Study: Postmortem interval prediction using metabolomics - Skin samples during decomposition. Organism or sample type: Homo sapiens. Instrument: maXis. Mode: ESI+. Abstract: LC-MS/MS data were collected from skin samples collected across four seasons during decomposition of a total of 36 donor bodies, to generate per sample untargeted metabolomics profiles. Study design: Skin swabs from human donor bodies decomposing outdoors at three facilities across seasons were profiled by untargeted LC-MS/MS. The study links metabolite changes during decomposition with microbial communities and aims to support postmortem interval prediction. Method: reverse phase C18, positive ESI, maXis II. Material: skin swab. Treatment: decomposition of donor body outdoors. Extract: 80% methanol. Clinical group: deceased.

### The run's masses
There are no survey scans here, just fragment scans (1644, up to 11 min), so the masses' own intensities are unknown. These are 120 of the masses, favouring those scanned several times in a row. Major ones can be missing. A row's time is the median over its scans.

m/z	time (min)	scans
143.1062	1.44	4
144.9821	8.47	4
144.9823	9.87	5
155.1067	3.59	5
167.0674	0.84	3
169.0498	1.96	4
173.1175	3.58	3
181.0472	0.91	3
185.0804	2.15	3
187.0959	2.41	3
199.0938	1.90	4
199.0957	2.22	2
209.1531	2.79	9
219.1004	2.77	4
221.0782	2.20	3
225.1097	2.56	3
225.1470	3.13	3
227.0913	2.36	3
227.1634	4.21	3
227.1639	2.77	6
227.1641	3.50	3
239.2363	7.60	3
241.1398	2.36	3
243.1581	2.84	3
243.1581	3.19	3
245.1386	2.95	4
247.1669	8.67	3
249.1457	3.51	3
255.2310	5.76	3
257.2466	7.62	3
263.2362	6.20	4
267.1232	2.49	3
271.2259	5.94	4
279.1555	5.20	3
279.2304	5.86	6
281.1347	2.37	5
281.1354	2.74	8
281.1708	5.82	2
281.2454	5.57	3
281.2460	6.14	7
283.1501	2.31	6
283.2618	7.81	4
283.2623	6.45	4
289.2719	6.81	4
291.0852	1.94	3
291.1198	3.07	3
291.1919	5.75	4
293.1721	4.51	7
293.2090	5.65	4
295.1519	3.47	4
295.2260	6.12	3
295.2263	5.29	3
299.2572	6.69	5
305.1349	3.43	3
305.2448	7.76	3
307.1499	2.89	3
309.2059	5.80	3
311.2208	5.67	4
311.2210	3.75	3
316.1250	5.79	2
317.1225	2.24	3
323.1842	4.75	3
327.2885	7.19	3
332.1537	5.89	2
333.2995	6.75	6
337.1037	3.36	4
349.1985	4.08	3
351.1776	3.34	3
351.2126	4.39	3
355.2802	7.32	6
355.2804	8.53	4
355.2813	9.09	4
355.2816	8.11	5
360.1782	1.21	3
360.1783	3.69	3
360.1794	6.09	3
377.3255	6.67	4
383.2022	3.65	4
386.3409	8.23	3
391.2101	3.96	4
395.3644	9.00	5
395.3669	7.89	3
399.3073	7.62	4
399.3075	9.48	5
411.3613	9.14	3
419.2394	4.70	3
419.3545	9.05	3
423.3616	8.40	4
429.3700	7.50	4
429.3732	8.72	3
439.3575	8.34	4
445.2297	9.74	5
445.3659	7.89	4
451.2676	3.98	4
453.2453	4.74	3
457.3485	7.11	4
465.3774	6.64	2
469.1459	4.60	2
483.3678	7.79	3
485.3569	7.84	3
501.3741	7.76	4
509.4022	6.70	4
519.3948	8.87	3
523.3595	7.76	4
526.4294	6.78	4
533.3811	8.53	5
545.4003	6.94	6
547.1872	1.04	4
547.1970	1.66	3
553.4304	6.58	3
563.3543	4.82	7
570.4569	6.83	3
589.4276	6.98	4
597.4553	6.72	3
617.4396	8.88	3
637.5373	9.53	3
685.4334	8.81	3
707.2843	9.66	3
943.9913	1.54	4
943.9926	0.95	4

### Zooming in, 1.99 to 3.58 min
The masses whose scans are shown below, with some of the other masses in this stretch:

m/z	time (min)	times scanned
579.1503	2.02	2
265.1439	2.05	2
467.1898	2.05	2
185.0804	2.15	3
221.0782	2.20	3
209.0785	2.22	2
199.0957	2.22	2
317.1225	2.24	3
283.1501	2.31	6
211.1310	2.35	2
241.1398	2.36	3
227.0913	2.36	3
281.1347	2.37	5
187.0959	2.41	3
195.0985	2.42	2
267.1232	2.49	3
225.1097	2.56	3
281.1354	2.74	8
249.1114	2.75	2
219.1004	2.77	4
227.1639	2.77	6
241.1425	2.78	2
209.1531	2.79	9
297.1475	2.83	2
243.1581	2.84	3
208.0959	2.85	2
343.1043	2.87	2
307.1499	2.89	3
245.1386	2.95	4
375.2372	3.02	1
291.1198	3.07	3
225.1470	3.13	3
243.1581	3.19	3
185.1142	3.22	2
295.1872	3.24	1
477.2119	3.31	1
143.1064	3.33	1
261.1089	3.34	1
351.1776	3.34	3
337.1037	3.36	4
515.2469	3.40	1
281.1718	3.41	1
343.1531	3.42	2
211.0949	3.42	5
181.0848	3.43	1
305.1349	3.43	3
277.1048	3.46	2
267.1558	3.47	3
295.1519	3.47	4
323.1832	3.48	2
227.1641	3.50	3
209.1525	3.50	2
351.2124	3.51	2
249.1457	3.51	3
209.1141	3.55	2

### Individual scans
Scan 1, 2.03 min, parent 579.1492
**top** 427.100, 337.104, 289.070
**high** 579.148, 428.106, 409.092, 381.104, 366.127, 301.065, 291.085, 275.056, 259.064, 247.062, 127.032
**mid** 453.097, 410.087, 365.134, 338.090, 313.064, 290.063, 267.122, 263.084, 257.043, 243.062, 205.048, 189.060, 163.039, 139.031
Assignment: Best ion formula, uncertain: C30H27O12+.
Annotated peaks:
  m/z 163.039 C9H7O3+
  m/z 205.048 C11H9O4+
  m/z 247.062 C13H11O5+
  m/z 257.043 C14H9O5+
  m/z 259.064 C7H15O10+
  m/z 263.084 C21H11+
  m/z 267.122 C14H19O5+
  m/z 275.056 C14H11O6+
  m/z 289.070 C15H13O6+
  m/z 291.085 C15H15O6+
  m/z 365.134 C29H17+
  m/z 409.092 C22H17O8+
  m/z 453.097 C27H17O7+
  m/z 579.148 C30H27O12+ (precursor)
Candidates for C30H26O12 [M+H]+, with the chance of each:
  Oc1ccc(C2Oc3c(c(O)cc(O)c3-c3c(O)cc(O)c4c3OC(c3ccc(O)c(O)c3)C(O)C4)CC2O)cc1O, p=0.13
  Oc1ccc(C2Oc3cc(O)c(-c4c(O)cc5c(c4O)CC(O)C(c4ccc(O)c(O)c4)O5)c(O)c3CC2O)cc1O, p=0.05
  Oc1ccc(C2Oc3cc(O)c(-c4c(O)cc(O)c5c4OC(c4ccc(O)c(O)c4)C(O)C5)c(O)c3CC2O)cc1O, p=0.05
  none of these, p=0.77

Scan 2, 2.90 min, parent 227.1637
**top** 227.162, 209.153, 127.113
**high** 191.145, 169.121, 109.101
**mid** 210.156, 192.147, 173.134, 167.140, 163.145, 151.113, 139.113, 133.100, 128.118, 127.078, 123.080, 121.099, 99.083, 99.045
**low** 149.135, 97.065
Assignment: The ion is C13H23O3+.
Annotated peaks:
  m/z 97.065 C6H9O+
  m/z 99.045 C5H7O2+
  m/z 109.101 C8H13+
  m/z 123.080 C8H11O+
  m/z 127.113 C8H15O+
  m/z 133.100 C10H13+
  m/z 139.113 C9H15O+ (C4H8O2 lost)
  m/z 151.113 C10H15O+ (C3H8O2 lost)
  m/z 169.121 C10H17O2+ (C3H6O lost)
  m/z 173.134 C13H17+ (3 H2O lost)
  m/z 191.145 C13H19O+ (2 H2O lost)
  m/z 209.153 C13H21O2+ (H2O lost)
  m/z 227.162 C13H23O3+ (precursor)

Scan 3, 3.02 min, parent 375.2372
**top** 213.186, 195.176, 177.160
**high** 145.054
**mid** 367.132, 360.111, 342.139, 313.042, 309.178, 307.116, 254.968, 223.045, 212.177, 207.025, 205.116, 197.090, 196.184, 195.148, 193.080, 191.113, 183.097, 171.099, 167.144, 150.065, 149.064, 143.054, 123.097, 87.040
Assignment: C19H35O7+; most likely C19H34O7 as [M+H]+. No structure assigned. Much of the strong signal is not assigned to this ion.

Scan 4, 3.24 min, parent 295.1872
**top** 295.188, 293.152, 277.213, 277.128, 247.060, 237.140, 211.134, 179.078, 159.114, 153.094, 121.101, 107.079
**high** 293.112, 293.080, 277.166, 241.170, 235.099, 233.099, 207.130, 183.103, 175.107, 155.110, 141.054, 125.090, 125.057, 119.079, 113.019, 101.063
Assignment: Best ion formula, uncertain: C17H27O4+. This scan alone may not settle the call. Much of the strong signal is not assigned to this ion.

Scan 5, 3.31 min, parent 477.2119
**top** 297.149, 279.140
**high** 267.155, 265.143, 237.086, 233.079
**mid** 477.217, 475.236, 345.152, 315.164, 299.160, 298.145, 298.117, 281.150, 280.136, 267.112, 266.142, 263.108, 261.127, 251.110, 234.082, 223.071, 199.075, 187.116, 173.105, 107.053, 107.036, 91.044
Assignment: C25H33O9+; most likely C25H32O9 as [M+H]+. No structure assigned. This scan alone may not settle the call.
Annotated peaks:
  m/z 199.075 C13H11O2+
  m/z 233.079 C13H13O4+
  m/z 251.110 C10H19O7+
  m/z 261.127 C19H17O+
  m/z 265.143 C15H21O4+
  m/z 279.140 C19H19O2+
  m/z 297.149 C19H21O3+
  m/z 477.217 C25H33O9+ (precursor)

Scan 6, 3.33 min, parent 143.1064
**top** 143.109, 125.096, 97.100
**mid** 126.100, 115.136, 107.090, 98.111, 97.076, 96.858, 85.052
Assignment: Losses from the precursor: H2O to 125.096, CH2O2 to 97.100. Candidate ion formulas, none certain: C8H15O2+ 0.87. The first would be C8H14O2 as [M+H]+. If C8H15O2+: fragment formulas: 125.096 C8H13O+, 97.100 C7H13+.

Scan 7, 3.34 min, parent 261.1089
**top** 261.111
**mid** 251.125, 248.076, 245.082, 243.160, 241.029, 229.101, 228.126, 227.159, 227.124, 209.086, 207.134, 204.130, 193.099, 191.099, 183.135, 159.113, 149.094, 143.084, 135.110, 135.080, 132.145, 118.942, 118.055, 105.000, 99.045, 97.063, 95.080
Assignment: Best ion formula, uncertain: C13H18NaO4+. This ion alone may not settle the call.

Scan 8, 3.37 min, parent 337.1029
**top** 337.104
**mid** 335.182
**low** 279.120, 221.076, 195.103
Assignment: Best ion formula, uncertain: C18H18NaO5+. This ion alone may not settle the call.

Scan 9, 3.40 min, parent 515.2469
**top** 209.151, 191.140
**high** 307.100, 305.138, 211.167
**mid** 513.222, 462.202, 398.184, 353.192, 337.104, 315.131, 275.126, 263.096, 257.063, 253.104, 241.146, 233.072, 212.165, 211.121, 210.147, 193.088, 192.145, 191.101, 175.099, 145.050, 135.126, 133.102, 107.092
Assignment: Best ion formula, uncertain: C25H39O11+. Much of the strong signal is not assigned to this ion.

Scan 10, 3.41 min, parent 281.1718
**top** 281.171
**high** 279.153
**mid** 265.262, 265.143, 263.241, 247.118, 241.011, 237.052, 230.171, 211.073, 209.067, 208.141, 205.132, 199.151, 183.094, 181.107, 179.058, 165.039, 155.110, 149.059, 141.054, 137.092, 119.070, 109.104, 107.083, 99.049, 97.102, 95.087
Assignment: Best ion formula, uncertain: C14H26NaO4+. This spectrum alone may not be enough to confirm it.

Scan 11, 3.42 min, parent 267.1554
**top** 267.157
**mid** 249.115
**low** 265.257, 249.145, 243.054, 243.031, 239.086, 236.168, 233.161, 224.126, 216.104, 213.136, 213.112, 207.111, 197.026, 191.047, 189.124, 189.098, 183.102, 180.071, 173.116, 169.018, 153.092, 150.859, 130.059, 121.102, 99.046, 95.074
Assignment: Best ion formula, uncertain: C15H23O4+. This scan alone may not settle the call.

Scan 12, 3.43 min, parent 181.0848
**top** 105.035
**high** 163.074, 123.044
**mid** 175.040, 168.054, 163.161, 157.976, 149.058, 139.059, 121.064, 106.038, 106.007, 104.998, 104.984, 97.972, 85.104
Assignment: C10H13O3+; most likely C10H12O3 as [M+H]+. No structure assigned. Class: Benzene and substituted derivatives. This scan alone may not settle the call.
Annotated peaks:
  m/z 105.035 C7H5O+ (C3H8O2 lost)
  m/z 121.064 C8H9O+ (C2H4O2 lost)
  m/z 123.044 C7H7O2+ (C3H6O lost)
  m/z 149.058 C9H9O2+ (CH4O lost)
  m/z 163.074 C10H11O2+ (H2O lost)
Candidates for C10H12O3 [M+H]+, with the chance of each:
  3-hydroxypropyl benzoate, O=C(OCCCO)c1ccccc1, p=0.38
  2-hydroxypropyl benzoate, CC(O)COC(=O)c1ccccc1, p=0.11
  2-phenyl-1,3-dioxan-2-ol, OC1(c2ccccc2)OCCCO1, p=0.05
  none of these, p=0.46

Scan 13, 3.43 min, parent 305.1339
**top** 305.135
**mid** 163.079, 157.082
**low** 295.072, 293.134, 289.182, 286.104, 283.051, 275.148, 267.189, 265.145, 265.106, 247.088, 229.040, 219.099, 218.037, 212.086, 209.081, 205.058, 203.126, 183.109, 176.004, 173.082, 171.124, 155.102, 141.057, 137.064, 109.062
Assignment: Best ion formula, uncertain: C15H22NaO5+. This ion alone may not settle the call.

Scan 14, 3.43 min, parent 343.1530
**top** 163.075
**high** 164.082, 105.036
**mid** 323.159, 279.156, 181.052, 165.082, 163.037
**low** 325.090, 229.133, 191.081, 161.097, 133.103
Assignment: [M+H]+ of C20H22O5; best candidate, uncertain: Di(propylene glycol) dibenzoate, CC(COCC(C)OC(=O)c1ccccc1)OC(=O)c1ccccc1.
Annotated peaks:
  m/z 133.103 C10H13+
  m/z 161.097 C11H13O+
  m/z 163.075 C10H11O2+
Candidates for C20H22O5 [M+H]+, with the chance of each:
  Di(propylene glycol) dibenzoate, CC(COCC(C)OC(=O)c1ccccc1)OC(=O)c1ccccc1, p=0.63
  2-(2-benzoyloxypropoxy)propyl benzoate, CC(COC(=O)c1ccccc1)OCC(C)OC(=O)c1ccccc1, p=0.08
  3-(3-benzoyloxypropoxy)propyl benzoate, O=C(OCCCOCCCOC(=O)c1ccccc1)c1ccccc1, p=0.06
  none of these, p=0.23

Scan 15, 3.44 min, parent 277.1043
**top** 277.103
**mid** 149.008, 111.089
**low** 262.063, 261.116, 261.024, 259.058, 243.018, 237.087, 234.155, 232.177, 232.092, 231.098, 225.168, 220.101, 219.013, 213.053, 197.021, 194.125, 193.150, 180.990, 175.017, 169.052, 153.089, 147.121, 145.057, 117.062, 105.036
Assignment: Losses from the precursor: CH2O2 to 231.098.

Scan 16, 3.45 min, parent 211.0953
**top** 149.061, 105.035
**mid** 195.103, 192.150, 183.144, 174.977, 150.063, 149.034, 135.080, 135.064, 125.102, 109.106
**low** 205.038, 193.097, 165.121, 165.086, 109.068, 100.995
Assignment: The ion is C11H15O4+. This scan alone may not settle the call.

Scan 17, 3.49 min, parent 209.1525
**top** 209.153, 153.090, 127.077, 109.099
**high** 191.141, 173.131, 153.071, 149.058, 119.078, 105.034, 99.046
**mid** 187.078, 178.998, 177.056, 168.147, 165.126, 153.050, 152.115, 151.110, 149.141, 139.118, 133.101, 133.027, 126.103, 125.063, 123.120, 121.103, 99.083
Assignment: Best ion formula, uncertain: C13H21O2+.

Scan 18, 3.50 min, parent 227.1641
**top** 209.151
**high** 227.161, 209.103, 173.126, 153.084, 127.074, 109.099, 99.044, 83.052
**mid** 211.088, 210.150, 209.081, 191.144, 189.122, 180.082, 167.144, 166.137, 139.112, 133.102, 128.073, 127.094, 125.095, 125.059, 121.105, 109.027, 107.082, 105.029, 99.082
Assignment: Best ion formula, uncertain: C13H23O3+.

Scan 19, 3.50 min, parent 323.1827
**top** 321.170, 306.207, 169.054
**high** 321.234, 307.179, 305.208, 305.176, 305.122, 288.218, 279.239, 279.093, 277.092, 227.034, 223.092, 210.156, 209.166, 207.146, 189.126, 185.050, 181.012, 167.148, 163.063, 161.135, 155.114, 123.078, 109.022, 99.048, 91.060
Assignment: Best ion formula, uncertain: C18H27O5+. This spectrum alone may not be enough to confirm it.

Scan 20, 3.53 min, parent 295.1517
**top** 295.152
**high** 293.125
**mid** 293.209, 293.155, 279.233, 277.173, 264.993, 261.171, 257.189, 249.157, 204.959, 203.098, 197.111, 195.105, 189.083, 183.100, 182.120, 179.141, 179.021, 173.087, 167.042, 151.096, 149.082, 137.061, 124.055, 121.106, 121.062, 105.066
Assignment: Best ion formula, uncertain: C14H24NaO5+. This ion alone may not settle the call.

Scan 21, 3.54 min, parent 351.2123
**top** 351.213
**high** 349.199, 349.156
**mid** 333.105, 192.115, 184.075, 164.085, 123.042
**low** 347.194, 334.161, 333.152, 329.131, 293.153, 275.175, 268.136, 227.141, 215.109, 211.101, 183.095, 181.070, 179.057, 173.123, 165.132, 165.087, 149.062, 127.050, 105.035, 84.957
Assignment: Best ion formula, uncertain: C18H32NaO5+. This ion alone may not settle the call.

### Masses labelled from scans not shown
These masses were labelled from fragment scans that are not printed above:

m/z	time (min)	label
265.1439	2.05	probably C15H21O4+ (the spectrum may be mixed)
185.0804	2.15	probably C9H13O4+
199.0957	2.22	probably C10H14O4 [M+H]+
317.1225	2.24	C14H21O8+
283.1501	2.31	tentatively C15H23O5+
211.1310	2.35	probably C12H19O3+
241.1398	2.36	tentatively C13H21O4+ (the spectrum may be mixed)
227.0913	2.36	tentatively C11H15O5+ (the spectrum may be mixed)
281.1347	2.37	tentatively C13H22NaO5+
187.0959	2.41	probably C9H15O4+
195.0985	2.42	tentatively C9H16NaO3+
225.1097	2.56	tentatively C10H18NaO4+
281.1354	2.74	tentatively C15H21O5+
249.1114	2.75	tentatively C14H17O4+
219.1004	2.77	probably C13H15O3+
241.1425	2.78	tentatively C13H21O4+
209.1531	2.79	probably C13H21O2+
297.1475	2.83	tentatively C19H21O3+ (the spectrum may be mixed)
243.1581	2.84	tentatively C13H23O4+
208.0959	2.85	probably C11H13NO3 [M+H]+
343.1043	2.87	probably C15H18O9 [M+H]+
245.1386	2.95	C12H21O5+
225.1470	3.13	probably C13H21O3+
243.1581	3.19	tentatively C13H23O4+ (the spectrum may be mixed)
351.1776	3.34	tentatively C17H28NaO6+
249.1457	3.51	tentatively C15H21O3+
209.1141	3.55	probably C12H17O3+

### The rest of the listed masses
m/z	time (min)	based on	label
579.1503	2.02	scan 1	tentatively C30H27O12+
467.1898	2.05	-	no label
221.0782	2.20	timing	probably [M+Na]+ of the molecule that gives 199.0957 (C10H14O4)
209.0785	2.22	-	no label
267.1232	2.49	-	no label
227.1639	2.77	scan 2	C13H23O3+
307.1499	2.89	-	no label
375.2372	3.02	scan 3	probably C19H34O7 [M+H]+ (the spectrum may be mixed)
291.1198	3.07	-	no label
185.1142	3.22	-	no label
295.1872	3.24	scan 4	tentatively C17H27O4+ (the spectrum may be mixed)
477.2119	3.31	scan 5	probably C25H32O9 [M+H]+
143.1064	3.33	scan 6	no label
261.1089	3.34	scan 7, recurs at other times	tentatively C13H18NaO4+ (perhaps background, or a peak's tail)
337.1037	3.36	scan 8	tentatively C18H18NaO5+
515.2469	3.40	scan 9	tentatively C25H39O11+ (the spectrum may be mixed)
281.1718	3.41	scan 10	tentatively C14H26NaO4+
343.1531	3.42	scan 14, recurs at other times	tentatively Di(propylene glycol) dibenzoate, C20H22O5 [M+H]+, usually a lab contaminant (perhaps background, or a peak's tail)
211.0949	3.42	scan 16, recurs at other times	probably C11H15O4+ (perhaps background, or a peak's tail)
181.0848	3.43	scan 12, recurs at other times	probably C10H12O3 [M+H]+ (perhaps background, or a peak's tail)
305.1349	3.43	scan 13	tentatively C15H22NaO5+
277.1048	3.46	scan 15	no label
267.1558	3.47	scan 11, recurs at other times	tentatively C15H23O4+ (perhaps background, or a peak's tail)
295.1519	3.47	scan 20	tentatively C14H24NaO5+
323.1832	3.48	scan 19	tentatively C18H27O5+
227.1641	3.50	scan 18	tentatively C13H23O3+
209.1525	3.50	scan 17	tentatively C13H21O2+
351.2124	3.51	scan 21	tentatively C18H32NaO5+

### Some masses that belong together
- At 2.22 min, 2 masses probably come from one molecule, C10H14O4: 199.0957 [M+H]+ and 221.0782 [M+Na]+.